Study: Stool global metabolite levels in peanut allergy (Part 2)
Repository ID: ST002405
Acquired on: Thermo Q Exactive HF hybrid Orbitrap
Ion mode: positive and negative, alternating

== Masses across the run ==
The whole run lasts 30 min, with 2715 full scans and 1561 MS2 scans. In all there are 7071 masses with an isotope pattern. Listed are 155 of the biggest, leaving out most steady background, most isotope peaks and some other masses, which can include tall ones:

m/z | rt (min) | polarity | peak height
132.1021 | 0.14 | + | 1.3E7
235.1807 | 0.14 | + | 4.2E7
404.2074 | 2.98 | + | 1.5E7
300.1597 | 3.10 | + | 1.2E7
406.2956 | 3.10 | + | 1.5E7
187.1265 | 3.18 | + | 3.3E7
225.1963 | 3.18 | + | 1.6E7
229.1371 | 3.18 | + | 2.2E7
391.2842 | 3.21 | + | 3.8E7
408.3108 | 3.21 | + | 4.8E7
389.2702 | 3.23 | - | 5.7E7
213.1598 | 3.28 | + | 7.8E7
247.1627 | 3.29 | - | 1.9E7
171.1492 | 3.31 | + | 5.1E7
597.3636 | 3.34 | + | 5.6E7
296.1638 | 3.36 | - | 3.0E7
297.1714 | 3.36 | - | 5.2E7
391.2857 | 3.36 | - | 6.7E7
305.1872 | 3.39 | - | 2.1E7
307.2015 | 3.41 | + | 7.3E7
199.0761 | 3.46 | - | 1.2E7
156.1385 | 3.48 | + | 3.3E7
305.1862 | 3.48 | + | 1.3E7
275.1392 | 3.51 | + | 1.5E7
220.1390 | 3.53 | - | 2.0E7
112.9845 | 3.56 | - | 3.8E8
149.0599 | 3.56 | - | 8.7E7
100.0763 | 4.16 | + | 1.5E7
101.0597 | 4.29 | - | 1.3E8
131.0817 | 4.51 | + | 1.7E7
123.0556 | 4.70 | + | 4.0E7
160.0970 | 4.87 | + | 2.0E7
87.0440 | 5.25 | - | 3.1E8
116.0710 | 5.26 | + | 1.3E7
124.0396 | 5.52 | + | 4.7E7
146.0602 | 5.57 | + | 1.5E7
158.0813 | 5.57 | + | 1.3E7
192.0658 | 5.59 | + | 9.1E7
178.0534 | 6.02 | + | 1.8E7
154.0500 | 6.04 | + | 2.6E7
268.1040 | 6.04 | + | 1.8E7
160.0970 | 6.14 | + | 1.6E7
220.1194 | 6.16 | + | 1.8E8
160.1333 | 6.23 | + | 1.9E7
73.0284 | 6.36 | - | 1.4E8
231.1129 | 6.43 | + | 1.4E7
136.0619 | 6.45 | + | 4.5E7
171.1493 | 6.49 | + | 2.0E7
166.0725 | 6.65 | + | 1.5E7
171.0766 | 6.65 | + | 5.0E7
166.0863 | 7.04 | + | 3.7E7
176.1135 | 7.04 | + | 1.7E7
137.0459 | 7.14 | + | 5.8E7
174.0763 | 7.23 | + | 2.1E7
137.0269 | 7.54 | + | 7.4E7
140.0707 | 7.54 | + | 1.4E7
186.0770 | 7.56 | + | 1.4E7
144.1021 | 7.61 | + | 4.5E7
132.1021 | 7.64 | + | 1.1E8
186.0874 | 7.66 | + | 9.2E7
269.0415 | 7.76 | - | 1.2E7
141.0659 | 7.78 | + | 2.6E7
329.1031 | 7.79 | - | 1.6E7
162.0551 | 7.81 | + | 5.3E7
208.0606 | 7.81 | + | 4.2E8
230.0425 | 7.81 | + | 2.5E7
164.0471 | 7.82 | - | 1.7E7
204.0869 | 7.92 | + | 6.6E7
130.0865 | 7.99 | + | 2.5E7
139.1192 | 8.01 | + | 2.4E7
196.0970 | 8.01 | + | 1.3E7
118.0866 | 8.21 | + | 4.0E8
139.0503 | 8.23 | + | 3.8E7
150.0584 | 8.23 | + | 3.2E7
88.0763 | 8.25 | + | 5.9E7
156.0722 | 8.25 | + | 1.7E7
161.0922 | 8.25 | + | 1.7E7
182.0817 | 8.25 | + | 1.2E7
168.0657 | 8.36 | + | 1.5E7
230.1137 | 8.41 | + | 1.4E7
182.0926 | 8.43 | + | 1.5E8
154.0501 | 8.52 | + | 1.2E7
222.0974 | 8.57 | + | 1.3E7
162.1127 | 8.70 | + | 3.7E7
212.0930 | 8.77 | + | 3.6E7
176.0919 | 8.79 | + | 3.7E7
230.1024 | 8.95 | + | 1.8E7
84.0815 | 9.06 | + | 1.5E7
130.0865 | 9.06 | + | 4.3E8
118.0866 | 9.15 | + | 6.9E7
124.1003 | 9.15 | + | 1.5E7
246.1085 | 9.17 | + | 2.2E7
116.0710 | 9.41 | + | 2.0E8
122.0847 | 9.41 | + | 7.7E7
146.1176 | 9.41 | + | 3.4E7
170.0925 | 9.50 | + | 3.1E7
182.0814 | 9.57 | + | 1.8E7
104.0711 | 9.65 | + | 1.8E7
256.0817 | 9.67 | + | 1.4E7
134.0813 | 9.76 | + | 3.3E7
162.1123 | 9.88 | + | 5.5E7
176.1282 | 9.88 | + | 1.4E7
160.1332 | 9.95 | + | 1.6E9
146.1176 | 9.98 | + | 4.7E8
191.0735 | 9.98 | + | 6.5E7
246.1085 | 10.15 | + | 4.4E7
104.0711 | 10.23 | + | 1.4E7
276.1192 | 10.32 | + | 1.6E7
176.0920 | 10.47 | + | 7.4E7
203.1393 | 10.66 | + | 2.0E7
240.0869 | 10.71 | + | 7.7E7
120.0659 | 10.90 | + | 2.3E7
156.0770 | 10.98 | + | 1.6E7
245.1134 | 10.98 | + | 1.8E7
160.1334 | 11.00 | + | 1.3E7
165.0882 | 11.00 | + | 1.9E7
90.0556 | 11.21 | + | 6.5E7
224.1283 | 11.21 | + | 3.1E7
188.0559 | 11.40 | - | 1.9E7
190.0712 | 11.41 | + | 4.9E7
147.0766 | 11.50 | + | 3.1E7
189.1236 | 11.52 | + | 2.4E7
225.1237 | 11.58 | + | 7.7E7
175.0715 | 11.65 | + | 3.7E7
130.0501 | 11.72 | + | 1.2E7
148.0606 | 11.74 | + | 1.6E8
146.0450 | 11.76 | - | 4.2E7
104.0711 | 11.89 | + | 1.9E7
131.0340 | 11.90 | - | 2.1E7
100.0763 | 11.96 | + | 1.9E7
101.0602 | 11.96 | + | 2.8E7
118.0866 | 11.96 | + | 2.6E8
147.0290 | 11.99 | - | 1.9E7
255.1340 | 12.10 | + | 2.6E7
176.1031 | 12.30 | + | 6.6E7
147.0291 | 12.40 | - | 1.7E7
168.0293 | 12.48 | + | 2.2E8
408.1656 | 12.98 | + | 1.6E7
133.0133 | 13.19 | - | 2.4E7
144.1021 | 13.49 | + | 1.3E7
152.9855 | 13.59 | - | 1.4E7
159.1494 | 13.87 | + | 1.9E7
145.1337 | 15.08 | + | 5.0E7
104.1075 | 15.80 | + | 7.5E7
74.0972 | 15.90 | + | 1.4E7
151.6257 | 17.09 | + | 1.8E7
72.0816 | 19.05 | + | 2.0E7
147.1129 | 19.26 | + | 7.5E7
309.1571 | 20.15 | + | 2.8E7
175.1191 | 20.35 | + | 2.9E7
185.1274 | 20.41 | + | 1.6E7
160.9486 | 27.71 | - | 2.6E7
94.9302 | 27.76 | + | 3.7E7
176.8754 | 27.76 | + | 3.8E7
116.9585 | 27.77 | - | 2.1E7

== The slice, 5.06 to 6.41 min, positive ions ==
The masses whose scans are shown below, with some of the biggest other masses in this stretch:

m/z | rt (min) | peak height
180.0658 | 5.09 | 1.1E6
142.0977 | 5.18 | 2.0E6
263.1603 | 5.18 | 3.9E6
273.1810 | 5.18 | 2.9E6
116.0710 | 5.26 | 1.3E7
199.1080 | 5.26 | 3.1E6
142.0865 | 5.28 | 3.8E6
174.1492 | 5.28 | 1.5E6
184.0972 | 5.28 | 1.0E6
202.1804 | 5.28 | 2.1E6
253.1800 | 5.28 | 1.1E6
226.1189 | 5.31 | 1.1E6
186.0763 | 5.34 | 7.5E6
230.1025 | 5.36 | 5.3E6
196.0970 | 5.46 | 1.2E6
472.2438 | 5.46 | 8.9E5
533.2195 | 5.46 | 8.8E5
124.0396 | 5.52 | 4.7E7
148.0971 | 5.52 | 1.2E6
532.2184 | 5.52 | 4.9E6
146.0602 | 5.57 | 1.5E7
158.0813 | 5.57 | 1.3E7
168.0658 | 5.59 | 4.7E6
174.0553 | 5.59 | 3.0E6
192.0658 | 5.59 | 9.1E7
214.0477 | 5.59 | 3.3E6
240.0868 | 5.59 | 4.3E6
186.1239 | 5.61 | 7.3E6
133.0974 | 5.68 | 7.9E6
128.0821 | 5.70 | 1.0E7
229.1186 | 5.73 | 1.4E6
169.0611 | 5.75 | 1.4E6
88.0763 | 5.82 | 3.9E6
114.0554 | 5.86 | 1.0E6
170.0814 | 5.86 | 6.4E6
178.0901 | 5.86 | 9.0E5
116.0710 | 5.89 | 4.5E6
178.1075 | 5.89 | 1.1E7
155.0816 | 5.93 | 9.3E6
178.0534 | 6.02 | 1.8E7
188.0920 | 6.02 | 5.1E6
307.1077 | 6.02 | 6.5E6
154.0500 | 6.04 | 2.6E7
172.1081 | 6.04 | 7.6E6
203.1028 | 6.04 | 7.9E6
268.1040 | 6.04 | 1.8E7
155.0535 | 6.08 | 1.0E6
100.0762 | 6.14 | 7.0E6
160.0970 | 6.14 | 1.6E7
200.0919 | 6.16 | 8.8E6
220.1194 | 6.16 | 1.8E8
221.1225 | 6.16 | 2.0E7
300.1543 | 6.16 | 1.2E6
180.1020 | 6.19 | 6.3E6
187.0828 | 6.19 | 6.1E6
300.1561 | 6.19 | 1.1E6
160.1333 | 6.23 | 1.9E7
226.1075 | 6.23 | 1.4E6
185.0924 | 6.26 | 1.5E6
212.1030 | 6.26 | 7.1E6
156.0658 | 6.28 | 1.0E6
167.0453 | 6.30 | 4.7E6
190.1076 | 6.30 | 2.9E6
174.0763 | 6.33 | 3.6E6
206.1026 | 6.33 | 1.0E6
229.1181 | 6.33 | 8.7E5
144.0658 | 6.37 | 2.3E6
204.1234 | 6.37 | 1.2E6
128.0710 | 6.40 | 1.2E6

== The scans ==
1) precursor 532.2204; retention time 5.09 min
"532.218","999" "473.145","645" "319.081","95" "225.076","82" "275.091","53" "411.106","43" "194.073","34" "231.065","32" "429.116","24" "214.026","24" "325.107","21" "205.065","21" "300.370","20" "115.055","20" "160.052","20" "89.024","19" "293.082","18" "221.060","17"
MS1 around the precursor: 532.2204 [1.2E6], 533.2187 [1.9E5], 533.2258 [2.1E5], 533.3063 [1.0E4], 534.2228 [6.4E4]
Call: Ranked ion formulas (unconfirmed): C27H34NO10+, score 0.15.

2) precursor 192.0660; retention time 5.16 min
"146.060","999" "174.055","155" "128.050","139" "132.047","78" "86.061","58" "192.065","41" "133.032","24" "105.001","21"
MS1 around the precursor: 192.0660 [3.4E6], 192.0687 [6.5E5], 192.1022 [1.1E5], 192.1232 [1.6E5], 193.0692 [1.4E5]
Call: [M+H]+ of (2-oxo-2,3-dihydro-1H-indol-3-yl)acetic acid (C10H9NO3); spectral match. O=C(O)CC1C(=O)Nc2ccccc21 The spectrum does not separate it from O=C(O)Cc1c(O)[nH]c2ccccc12. Belongs to Organoheterocyclic compounds / Indoles and derivatives.
Fragment ions: 128.050: C9H6N+ (loss of CH2O2 + H2O); 146.060: C9H8NO+ (loss of CH2O2); 174.055: C10H8NO2+ (loss of H2O); 192.065: C10H10NO3+ (precursor)

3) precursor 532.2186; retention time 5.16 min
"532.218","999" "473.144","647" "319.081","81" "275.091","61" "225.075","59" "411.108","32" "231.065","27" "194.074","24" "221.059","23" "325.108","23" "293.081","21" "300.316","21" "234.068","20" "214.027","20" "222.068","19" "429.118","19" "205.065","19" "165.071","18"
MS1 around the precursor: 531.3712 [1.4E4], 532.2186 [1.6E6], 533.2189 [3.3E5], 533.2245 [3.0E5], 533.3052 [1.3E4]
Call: Ranked ion formulas (unconfirmed): C27H34NO10+, score 0.70. Under C27H34NO10+: fragments: 473.144 C24H25O10+, 319.081 C16H15O7+, 275.091 C15H15O5+, 231.065 C13H11O4+, 225.075 C11H13O5+. Losses from the precursor: C3H9N to 473.144.

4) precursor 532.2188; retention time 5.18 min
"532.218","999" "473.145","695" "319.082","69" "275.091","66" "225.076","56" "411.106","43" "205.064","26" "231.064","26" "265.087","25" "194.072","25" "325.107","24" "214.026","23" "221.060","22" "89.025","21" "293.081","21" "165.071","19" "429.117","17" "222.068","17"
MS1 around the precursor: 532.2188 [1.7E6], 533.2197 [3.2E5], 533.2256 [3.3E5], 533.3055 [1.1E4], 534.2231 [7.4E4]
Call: Ranked ion formulas (unconfirmed): C27H34NO10+, score 0.66. Under C27H34NO10+: fragments: 473.145 C24H25O10+, 319.082 C16H15O7+, 275.091 C15H15O5+, 225.076 C11H13O5+. Losses from the precursor: C3H9N to 473.145.

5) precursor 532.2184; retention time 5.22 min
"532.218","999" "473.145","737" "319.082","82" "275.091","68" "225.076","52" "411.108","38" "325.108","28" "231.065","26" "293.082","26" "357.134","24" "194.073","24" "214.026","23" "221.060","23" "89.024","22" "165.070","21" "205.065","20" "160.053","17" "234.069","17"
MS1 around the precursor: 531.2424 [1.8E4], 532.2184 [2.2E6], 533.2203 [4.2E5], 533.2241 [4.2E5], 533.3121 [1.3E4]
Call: Ranked ion formulas (unconfirmed): C27H34NO10+, score 0.71. Under C27H34NO10+: assigned ions: 473.145 C24H25O10+, 319.082 C16H15O7+, 275.091 C15H15O5+, 225.076 C11H13O5+. Losses from the precursor: C3H9N to 473.145.

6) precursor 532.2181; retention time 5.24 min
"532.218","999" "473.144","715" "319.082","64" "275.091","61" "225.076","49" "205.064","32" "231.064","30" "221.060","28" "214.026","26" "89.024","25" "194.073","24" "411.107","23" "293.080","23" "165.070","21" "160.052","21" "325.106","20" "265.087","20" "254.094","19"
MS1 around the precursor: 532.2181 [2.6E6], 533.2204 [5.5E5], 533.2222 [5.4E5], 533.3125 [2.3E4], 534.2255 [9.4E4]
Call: Ranked ion formulas (unconfirmed): C27H34NO10+, score 0.77. Under C27H34NO10+: peaks explained: 473.144 C24H25O10+, 319.082 C16H15O7+, 275.091 C15H15O5+, 231.064 C13H11O4+, 225.076 C11H13O5+, 205.064 C15H9O+. Losses from the precursor: C3H9N to 473.144.

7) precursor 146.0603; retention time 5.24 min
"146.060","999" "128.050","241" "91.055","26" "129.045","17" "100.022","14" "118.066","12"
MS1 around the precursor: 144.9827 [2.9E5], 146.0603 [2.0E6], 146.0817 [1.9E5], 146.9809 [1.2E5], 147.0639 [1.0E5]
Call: Appears at about the same time as scan 2, whose fragments include this mass, so it may be a piece broken off in the ion source. Going by this scan only: Ion formula C9H8NO+; adduct and structure open. (p = 1.00). Likely class: Isoquinolines and derivatives.
Fragment ions: 91.055: C7H7+ (loss of C2HNO); 118.066: C8H8N+ (loss of CO); 128.050: C9H6N+ (loss of H2O); 146.060: C9H8NO+ (precursor)

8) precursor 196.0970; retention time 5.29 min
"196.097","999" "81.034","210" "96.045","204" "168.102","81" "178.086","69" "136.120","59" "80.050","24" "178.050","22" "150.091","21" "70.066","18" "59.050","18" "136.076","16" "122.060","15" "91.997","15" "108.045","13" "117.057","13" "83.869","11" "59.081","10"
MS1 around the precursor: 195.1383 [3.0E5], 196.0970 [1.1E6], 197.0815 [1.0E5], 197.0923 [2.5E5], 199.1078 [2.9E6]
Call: Ion formula C10H14NO3+; adduct and structure open. (p = 0.99).
Fragment ions: 59.050: C3H7O+; 70.066: C4H8N+; 80.050: C5H6N+; 81.034: C5H5O+; 96.045: C5H6NO+; 108.045: C6H6NO+ (loss of C4H8O2); 122.060: C7H8NO+ (loss of C3H6O2); 136.076: C8H10NO+ (loss of C2H4O2); 150.091: C9H12NO+ (loss of CH2O2); 168.102: C9H14NO2+ (loss of CO); 178.086: C10H12NO2+ (loss of H2O); 196.097: C10H14NO3+ (precursor)

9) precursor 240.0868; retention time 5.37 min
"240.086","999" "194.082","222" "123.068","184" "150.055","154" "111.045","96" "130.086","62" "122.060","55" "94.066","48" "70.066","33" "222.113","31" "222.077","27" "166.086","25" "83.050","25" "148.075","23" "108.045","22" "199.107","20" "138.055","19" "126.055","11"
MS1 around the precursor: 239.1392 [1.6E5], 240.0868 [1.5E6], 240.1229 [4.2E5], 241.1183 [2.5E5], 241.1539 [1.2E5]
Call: Likely formula C11H13NO5 ([M+H]+, ion C11H14NO5+). (p = 0.80).
Fragment ions: 70.066: C4H8N+; 83.050: C5H7O+; 94.066: C6H8N+; 108.045: C6H6NO+; 111.045: C6H7O2+; 122.060: C7H8NO+; 123.068: C7H9NO+•; 126.055: C6H8NO2+; 138.055: C7H8NO2+; 148.075: C9H10NO+ (loss of C2H4O4); 150.055: C8H8NO2+ (loss of C3H6O3); 166.086: C9H12NO2+ (loss of C2H2O3); 194.082: C10H12NO3+ (loss of CH2O2); 222.077: C11H12NO4+ (loss of H2O); 240.086: C11H14NO5+ (precursor)

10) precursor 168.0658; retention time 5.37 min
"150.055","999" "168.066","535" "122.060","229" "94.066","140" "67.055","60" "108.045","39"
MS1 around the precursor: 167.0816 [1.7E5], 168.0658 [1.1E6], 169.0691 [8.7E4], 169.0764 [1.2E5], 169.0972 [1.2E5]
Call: Likely formula C8H9NO3 ([M+H]+, ion C8H10NO3+). (p = 1.00). Likely class: Pyridines and derivatives.
Structure candidates for C8H9NO3 [M+H]+, most likely first: 0.15 Pyridoxal, Cc1ncc(CO)c(C=O)c1O; 0.85 none of these
Fragment ions: 67.055: C5H7+; 94.066: C6H8N+ (loss of C2H2O3); 122.060: C7H8NO+ (loss of CH2O2); 150.055: C8H8NO2+ (loss of H2O); 168.066: C8H10NO3+ (precursor)

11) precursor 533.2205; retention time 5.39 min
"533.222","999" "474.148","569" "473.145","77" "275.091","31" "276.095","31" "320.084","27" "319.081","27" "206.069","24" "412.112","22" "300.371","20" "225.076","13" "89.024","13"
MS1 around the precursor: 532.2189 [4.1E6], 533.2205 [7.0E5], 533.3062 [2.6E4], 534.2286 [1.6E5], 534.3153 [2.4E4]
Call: Ranked ion formulas (unconfirmed): C22H38N4O7PS+, score 0.25. Losses from the precursor: C3H9N to 474.148.

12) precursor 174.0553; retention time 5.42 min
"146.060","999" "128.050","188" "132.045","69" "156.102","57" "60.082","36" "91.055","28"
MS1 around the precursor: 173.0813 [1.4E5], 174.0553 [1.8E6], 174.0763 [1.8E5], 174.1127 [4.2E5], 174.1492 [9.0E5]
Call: This mass peaks at the same time as that of scan 2, and together they fit one molecule, C10H9NO3, as [M+H]+ there and [M+H-H2O]+ here. Going by this scan only: Tentatively 2-quinolinecarboxylic acid, O=C(O)c1ccc2ccccc2n1 (C10H7NO2, [M+H]+). (p = 0.69).
Structure candidates for C10H7NO2 [M+H]+, most likely first: 0.69 2-quinolinecarboxylic acid, O=C(O)c1ccc2ccccc2n1; 0.31 none of these
Fragment ions: 128.050: C9H6N+ (loss of CH2O2); 132.045: C8H6NO+ (loss of C2H2O); 146.060: C9H8NO+ (loss of CO)

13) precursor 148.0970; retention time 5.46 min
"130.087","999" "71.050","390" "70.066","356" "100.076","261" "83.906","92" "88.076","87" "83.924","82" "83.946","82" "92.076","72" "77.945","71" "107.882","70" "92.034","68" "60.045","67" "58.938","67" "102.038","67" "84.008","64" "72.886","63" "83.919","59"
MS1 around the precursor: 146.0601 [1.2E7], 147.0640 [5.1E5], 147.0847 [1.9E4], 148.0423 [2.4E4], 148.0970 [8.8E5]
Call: Ion formula C6H14NO3+; adduct and structure open. (p = 1.00).
Fragment ions: 60.045: C2H6NO+ (loss of C4H8O2); 70.066: C4H8N+ (loss of C2H6O3); 71.050: C4H7O+ (loss of C2H7NO2); 88.076: C4H10NO+ (loss of C2H4O2); 92.034: C2H6NO3+ (loss of C4H8); 100.076: C5H10NO+ (loss of CH4O2); 130.087: C6H12NO2+ (loss of H2O)

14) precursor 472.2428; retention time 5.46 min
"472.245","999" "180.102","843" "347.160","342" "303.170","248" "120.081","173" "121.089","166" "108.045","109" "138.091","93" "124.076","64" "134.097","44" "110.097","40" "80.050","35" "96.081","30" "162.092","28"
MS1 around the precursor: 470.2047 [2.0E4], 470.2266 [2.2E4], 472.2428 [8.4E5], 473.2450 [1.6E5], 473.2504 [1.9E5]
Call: Low-mass fragments fit 134.097 C9H12N+, 124.076 C7H10NO+, 120.081 C8H10N+, 108.045 C6H6NO+. Commonly read as 120.081 (phenylalanine immonium), though other structures fit.

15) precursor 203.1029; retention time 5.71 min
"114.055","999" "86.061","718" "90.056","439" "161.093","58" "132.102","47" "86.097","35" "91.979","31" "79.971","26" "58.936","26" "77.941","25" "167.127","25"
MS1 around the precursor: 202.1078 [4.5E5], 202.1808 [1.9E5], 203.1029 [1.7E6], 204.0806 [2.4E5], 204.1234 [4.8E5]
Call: [M+H]+ of C8H14N2O4; a weak lead is 2-[[(2S)-2-acetamidopropanoyl]amino]propanoic acid, CC(=O)NC(C)C(=O)NC(C)C(=O)O or something close to it. (p = 0.51). Likely class: Carboxylic acids and derivatives.
Fragment ions: 86.061: C4H8NO+; 90.056: C3H8NO2+; 114.055: C5H8NO2+ (loss of C3H7NO2); 132.102: C6H14NO2+ (loss of C2HNO2); 161.093: C6H13N2O3+ (loss of C2H2O)

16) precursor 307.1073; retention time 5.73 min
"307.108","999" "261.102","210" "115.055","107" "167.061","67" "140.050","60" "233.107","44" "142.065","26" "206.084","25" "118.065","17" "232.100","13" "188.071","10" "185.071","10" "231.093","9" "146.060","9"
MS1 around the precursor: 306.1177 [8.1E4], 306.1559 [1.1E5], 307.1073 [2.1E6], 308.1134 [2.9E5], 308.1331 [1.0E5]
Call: Likely formula C18H14N2O3 ([M+H]+, ion C18H15N2O3+). (p = 0.86).
Fragment ions: 115.055: C9H7+; 118.065: C8H8N+; 140.050: C10H6N+; 142.065: C10H8N+; 146.060: C9H8NO+; 167.061: C11H7N2+; 185.071: C11H9N2O+; 188.071: C11H10NO2+; 206.084: C14H10N2+•; 231.093: C16H11N2+ (loss of C2H4O3); 233.107: C16H13N2+ (loss of C2H2O3); 261.102: C17H13N2O+ (loss of CH2O2); 307.108: C18H15N2O3+ (precursor)

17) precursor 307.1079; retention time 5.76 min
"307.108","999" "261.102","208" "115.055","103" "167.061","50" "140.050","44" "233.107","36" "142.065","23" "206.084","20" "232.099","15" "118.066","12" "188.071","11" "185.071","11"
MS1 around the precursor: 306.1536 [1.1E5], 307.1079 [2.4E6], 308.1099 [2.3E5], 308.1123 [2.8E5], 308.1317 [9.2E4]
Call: Likely formula C18H14N2O3 ([M+H]+, ion C18H15N2O3+). (p = 0.86).
Fragment ions: 115.055: C9H7+; 118.066: C8H8N+; 140.050: C10H6N+; 142.065: C10H8N+; 167.061: C11H7N2+; 185.071: C11H9N2O+; 188.071: C11H10NO2+; 233.107: C16H13N2+ (loss of C2H2O3); 261.102: C17H13N2O+ (loss of CH2O2); 307.108: C18H15N2O3+ (precursor)

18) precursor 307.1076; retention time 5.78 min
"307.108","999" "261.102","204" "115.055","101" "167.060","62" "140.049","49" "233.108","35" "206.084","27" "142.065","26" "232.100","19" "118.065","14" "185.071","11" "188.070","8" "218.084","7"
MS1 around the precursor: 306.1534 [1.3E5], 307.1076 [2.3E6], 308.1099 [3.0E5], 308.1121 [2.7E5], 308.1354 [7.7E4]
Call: Likely formula C18H14N2O3 ([M+H]+, ion C18H15N2O3+). (p = 0.86).
Fragment ions: 115.055: C9H7+; 118.065: C8H8N+; 140.049: C10H6N+; 142.065: C10H8N+; 167.060: C11H7N2+; 185.071: C11H9N2O+; 206.084: C14H10N2+•; 233.108: C16H13N2+ (loss of C2H2O3); 261.102: C17H13N2O+ (loss of CH2O2); 307.108: C18H15N2O3+ (precursor)

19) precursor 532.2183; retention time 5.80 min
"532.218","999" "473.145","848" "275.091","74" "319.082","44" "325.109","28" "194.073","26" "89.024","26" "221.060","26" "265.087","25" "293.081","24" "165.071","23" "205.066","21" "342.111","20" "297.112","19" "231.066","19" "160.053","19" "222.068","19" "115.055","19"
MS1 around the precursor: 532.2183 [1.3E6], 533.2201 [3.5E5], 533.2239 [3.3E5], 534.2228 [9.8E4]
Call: Ranked ion formulas (unconfirmed): C27H34NO10+, score 0.84. Under C27H34NO10+: assigned product ions: 473.145 C24H25O10+, 319.082 C16H15O7+, 275.091 C15H15O5+. Losses from the precursor: C3H9N to 473.145.

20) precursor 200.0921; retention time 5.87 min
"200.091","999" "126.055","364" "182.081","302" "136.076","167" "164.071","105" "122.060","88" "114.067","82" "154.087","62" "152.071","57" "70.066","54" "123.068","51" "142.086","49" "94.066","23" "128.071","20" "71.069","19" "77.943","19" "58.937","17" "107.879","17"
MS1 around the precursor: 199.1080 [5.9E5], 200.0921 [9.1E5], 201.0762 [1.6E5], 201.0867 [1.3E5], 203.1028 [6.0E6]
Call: Likely formula C9H13NO4 ([M+H]+, ion C9H14NO4+). (p = 0.84).
Structure candidates for C9H13NO4 [M+H]+, most likely first: 0.15 Cc1ncc(CO)c(C(O)CO)c1O (in silico); 0.05 1-(3-hydroxy-6-methyl-2-pyridinyl)propane-1,2,3-triol, Cc1ccc(O)c(C(O)C(O)CO)n1; 0.04 CC(=O)C1=CC(=O)CC(O)C(CO)N1; 0.76 none of these
Fragment ions: 70.066: C4H8N+; 94.066: C6H8N+; 122.060: C7H8NO+ (loss of C2H6O3); 123.068: C7H9NO+•; 126.055: C6H8NO2+ (loss of C3H6O2); 128.071: C6H10NO2+ (loss of C3H4O2); 136.076: C8H10NO+ (loss of CH2O2 + H2O); 142.086: C7H12NO2+ (loss of C2H2O2); 152.071: C8H10NO2+ (loss of CH4O2); 154.087: C8H12NO2+ (loss of CH2O2); 164.071: C9H10NO2+ (loss of 2 H2O); 182.081: C9H12NO3+ (loss of H2O); 200.091: C9H14NO4+ (precursor)

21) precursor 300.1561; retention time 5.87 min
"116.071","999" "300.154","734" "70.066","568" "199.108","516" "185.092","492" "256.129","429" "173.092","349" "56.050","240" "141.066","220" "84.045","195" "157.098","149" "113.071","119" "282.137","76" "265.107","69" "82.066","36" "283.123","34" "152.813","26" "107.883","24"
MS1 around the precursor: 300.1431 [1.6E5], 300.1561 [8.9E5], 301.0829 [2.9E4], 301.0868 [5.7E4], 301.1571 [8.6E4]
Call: Likely formula C13H21N3O5 ([M+H]+, ion C13H22N3O5+). (p = 0.85). Likely class: Carboxylic acids and derivatives.
Structure candidates, most likely first: 0.15 Thr-Thr-Pro, CC(O)C(N)C(=O)NC(C(=O)N1CCCC1C(=O)O)C(C)O as [M+H-H2O]+; 0.04 CC=C(N)C(=O)NC(C(=O)N1CCCC1C(=O)O)C(C)O as [M+H]+ (in silico); 0.81 none of these
Fragment ions: 56.050: C3H6N+; 70.066: C4H8N+; 84.045: C4H6NO+; 113.071: C5H9N2O+; 116.071: C5H10NO2+; 141.066: C6H9N2O2+; 157.098: C7H13N2O2+; 173.092: C7H13N2O3+; 185.092: C8H13N2O3+; 199.108: C9H15N2O3+; 256.129: C11H18N3O4+ (loss of C2H4O); 300.154: C13H22N3O5+ (precursor)

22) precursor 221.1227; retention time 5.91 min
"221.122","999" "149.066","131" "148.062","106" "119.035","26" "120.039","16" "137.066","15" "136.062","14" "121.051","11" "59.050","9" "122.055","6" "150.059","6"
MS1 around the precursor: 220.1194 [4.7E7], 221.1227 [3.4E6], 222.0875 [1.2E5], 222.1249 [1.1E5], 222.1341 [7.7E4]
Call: Ion formula C10H14N5O+; adduct and structure open. The selected precursor is its M+1 isotope peak.

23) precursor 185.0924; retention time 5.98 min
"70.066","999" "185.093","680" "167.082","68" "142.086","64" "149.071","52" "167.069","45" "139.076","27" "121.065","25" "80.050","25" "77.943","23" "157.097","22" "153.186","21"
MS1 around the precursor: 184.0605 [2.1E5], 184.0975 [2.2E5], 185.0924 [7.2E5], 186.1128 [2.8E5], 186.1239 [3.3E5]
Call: Elutes with scan 21, which has this ion among its fragments, so it may be a piece formed before the scan. Going by this scan only: Ion formula C8H13N2O3+; adduct and structure open. (p = 0.96).
Fragment ions: 70.066: C4H8N+; 142.086: C7H12NO2+ (loss of HNCO); 149.071: C8H9N2O+ (loss of 2 H2O); 167.082: C8H11N2O2+ (loss of H2O); 185.093: C8H13N2O3+ (precursor)

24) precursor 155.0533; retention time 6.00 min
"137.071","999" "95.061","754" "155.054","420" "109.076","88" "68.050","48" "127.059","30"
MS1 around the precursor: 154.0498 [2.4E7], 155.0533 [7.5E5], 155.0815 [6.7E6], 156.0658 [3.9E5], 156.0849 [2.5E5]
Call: Best ion formula, uncertain: C7H8NO3+. The selected precursor is its M+1 isotope peak. The spectrum may be mixed.

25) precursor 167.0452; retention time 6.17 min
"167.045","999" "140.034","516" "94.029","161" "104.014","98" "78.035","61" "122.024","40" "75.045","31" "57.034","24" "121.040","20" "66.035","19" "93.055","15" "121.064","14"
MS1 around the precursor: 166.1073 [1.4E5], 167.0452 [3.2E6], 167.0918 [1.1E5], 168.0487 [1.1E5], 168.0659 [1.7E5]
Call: [M+H]+ of C7H6N2O3, probably 6-carbamoylpyridine-2-carboxylic acid, NC(=O)c1cccc(C(=O)O)n1. (p = 0.71). Likely class: Pyridines and derivatives.
Structure candidates for C7H6N2O3 [M+H]+, most likely first: 0.71 6-carbamoylpyridine-2-carboxylic acid, NC(=O)c1cccc(C(=O)O)n1; 0.29 none of these
Fragment ions: 57.034: C3H5O+; 78.035: C5H4N+ (loss of C2H3NO3); 94.029: C5H4NO+ (loss of C2H3NO2); 122.024: C6H4NO2+ (loss of CH3NO); 140.034: C6H6NO3+ (loss of HCN); 167.045: C7H7N2O3+ (precursor)

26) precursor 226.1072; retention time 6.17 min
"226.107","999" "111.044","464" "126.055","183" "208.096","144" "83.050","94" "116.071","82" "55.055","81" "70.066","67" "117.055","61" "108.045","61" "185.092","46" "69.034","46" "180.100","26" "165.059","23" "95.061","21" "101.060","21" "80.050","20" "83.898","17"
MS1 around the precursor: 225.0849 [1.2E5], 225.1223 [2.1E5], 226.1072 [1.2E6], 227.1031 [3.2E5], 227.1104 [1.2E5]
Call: Likely formula C11H15NO4 ([M+H]+, ion C11H16NO4+). (p = 0.92).
Structure candidates for C11H15NO4 [M+H]+, most likely first: 0.45 O=C(O)C1CCCN1Cc1ccc(CO)o1; 0.55 none of these
Fragment ions: 55.055: C4H7+; 69.034: C4H5O+; 70.066: C4H8N+; 80.050: C5H6N+; 83.050: C5H7O+; 101.060: C5H9O2+; 108.045: C6H6NO+; 111.044: C6H7O2+; 116.071: C5H10NO2+; 117.055: C5H9O3+; 126.055: C6H8NO2+; 208.096: C11H14NO3+ (loss of H2O); 226.107: C11H16NO4+ (precursor)

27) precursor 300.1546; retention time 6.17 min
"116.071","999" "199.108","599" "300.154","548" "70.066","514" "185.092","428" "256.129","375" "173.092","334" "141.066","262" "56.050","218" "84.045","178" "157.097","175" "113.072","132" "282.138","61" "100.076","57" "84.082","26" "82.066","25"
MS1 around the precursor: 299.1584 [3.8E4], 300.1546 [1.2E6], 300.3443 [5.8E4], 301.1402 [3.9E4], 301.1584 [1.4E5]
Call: Likely formula C13H21N3O5 ([M+H]+, ion C13H22N3O5+). (p = 0.86). Likely class: Carboxylic acids and derivatives.
Structure candidates, most likely first: 0.15 Thr-Thr-Pro, CC(O)C(N)C(=O)NC(C(=O)N1CCCC1C(=O)O)C(C)O as [M+H-H2O]+; 0.04 CC=C(N)C(=O)NC(C(=O)N1CCCC1C(=O)O)C(C)O as [M+H]+ (in silico); 0.81 none of these
Fragment ions: 56.050: C3H6N+; 70.066: C4H8N+; 84.045: C4H6NO+; 100.076: C5H10NO+; 113.072: C5H9N2O+; 116.071: C5H10NO2+; 141.066: C6H9N2O2+; 157.097: C7H13N2O2+; 173.092: C7H13N2O3+; 185.092: C8H13N2O3+; 199.108: C9H15N2O3+; 256.129: C11H18N3O4+ (loss of C2H4O); 300.154: C13H22N3O5+ (precursor)

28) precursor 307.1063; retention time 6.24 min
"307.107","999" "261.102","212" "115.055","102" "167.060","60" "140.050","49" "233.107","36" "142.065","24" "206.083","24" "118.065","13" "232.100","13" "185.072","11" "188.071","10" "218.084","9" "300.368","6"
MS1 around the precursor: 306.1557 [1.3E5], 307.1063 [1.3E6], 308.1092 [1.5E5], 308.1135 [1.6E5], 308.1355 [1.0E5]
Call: Likely formula C18H14N2O3 ([M+H]+, ion C18H15N2O3+). (p = 0.86).
Fragment ions: 115.055: C9H7+; 118.065: C8H8N+; 140.050: C10H6N+; 142.065: C10H8N+; 167.060: C11H7N2+; 185.072: C11H9N2O+; 188.071: C11H10NO2+; 233.107: C16H13N2+ (loss of C2H2O3); 261.102: C17H13N2O+ (loss of CH2O2); 307.107: C18H15N2O3+ (precursor)

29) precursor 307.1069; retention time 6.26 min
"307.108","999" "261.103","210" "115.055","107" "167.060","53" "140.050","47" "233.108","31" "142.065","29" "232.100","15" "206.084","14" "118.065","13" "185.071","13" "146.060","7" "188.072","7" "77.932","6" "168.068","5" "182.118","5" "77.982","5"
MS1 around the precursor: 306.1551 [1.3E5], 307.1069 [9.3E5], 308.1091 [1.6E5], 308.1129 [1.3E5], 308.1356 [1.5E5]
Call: Likely formula C18H14N2O3 ([M+H]+, ion C18H15N2O3+). (p = 0.86).
Fragment ions: 115.055: C9H7+; 118.065: C8H8N+; 140.050: C10H6N+; 142.065: C10H8N+; 167.060: C11H7N2+; 185.071: C11H9N2O+; 233.108: C16H13N2+ (loss of C2H2O3); 261.103: C17H13N2O+ (loss of CH2O2); 307.108: C18H15N2O3+ (precursor)

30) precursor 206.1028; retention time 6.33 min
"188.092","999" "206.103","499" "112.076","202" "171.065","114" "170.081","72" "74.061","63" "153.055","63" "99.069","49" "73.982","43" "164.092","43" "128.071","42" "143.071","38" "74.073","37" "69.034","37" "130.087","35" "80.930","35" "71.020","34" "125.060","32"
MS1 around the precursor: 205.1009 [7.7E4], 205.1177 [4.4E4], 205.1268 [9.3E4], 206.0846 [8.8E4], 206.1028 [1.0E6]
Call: Best ion formula, uncertain: C8H16NO5+. (p = 0.89).
Structure candidates for C8H15NO5 [M+H]+, most likely first: 0.12 1-Deoxy-N-acetylglucosamine, CC(=O)NC1COC(CO)C(O)C1O; 0.88 none of these
Fragment ions: 74.061: C3H8NO+; 112.076: C6H10NO+ (loss of C2H6O4); 128.071: C6H10NO2+ (loss of C2H6O3); 153.055: C8H9O3+ (loss of 2 H2O + NH3); 164.092: C6H14NO4+ (loss of C2H2O); 170.081: C8H12NO3+ (loss of 2 H2O); 171.065: C8H11O4+ (loss of H2O + NH3); 188.092: C8H14NO4+ (loss of H2O); 206.103: C8H16NO5+ (precursor)

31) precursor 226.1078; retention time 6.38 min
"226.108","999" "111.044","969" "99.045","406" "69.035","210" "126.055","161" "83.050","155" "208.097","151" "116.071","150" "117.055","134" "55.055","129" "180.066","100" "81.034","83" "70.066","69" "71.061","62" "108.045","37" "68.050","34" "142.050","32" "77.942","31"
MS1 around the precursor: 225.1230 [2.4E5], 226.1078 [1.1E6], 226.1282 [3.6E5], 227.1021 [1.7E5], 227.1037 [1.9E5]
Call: Likely formula C11H15NO4 ([M+H]+, ion C11H16NO4+). (p = 0.92).
Structure candidates for C11H15NO4 [M+H]+, most likely first: 0.45 O=C(O)C1CCCN1Cc1ccc(CO)o1; 0.55 none of these
Fragment ions: 55.055: C4H7+; 69.035: C4H5O+; 70.066: C4H8N+; 81.034: C5H5O+; 83.050: C5H7O+; 99.045: C5H7O2+; 111.044: C6H7O2+; 116.071: C5H10NO2+; 117.055: C5H9O3+; 126.055: C6H8NO2+; 180.066: C9H10NO3+ (loss of C2H6O); 208.097: C11H14NO3+ (loss of H2O); 226.108: C11H16NO4+ (precursor)

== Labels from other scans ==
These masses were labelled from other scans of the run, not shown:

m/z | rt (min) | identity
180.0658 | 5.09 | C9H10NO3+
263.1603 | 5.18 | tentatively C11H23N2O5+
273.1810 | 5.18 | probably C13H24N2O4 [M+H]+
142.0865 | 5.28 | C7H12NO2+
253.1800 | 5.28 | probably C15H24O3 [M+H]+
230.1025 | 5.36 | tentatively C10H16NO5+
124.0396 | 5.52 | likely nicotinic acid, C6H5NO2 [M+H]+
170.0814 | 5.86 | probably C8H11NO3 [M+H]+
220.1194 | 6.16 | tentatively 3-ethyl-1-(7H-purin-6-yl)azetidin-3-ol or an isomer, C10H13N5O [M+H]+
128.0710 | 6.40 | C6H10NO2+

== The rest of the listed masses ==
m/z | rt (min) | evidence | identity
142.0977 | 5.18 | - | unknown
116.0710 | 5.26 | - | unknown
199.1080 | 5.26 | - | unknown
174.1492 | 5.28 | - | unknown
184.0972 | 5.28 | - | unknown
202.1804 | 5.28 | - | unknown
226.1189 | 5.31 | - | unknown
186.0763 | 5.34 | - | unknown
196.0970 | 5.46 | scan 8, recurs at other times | C10H14NO3+ (perhaps background, or a peak's tail)
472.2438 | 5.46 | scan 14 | unknown
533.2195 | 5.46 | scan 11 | unknown
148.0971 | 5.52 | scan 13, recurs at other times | C6H14NO3+ (perhaps background, or a peak's tail)
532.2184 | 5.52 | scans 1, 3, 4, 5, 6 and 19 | unknown
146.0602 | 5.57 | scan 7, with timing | C9H8NO+, probably an in-source fragment of the molecule that gives 192.0658 (putatively (2-oxo-2,3-dihydro-1H-indol-3-yl)acetic acid or an isomer)
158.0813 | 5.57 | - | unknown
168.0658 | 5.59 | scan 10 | probably C8H9NO3 [M+H]+
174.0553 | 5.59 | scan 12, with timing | tentatively 2-quinolinecarboxylic acid, C10H7NO2 [M+H]+, though it may just be [M+H-H2O]+ of the molecule that gives 192.0658 (putatively (2-oxo-2,3-dihydro-1H-indol-3-yl)acetic acid or an isomer)
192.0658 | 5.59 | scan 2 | putatively (2-oxo-2,3-dihydro-1H-indol-3-yl)acetic acid or an isomer, C10H9NO3 [M+H]+
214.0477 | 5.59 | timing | probably [M+Na]+ of the molecule that gives 192.0658 (putatively (2-oxo-2,3-dihydro-1H-indol-3-yl)acetic acid or an isomer)
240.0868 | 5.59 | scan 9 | probably C11H13NO5 [M+H]+
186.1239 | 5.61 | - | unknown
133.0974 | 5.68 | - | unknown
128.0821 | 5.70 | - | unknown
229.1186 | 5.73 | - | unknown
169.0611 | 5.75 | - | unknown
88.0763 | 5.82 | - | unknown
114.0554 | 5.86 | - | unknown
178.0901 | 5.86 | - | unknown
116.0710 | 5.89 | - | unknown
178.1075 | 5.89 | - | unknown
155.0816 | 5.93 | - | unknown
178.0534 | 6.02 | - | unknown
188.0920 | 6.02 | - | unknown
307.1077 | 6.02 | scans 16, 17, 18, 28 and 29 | probably C18H14N2O3 [M+H]+
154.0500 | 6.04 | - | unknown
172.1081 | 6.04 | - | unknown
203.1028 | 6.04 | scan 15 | tentatively 2-[[(2S)-2-acetamidopropanoyl]amino]propanoic acid or an isomer, C8H14N2O4 [M+H]+
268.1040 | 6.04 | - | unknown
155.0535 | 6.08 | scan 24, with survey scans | probably an isotope peak of 154.0500
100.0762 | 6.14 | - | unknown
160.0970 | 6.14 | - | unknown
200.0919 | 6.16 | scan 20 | probably C9H13NO4 [M+H]+
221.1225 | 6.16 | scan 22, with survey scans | probably an isotope peak of 220.1194
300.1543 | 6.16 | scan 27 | probably C13H21N3O5 [M+H]+
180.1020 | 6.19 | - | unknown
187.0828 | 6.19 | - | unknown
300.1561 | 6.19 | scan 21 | probably C13H21N3O5 [M+H]+
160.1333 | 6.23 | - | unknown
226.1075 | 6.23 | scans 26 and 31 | probably C11H15NO4 [M+H]+
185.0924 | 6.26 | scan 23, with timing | C8H13N2O3+, probably an in-source fragment of the molecule that gives 300.1543 (C13H21N3O5)
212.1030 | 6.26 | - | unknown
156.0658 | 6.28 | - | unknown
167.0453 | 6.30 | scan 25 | likely 6-carbamoylpyridine-2-carboxylic acid, C7H6N2O3 [M+H]+
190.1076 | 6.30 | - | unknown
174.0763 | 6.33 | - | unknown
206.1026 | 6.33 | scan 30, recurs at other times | tentatively C8H16NO5+ (perhaps background, or a peak's tail)
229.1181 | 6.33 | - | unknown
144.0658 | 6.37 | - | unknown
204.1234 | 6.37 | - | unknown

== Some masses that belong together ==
- At 5.59 min, 3 masses probably come from one molecule, putatively (2-oxo-2,3-dihydro-1H-indol-3-yl)acetic acid or an isomer (C10H9NO3): 192.0658 [M+H]+, 214.0477 [M+Na]+ and 146.0602 fragment.
- At 6.16 min, 2 masses probably come from one molecule, C13H21N3O5: 300.1543 [M+H]+ and 185.0924 fragment.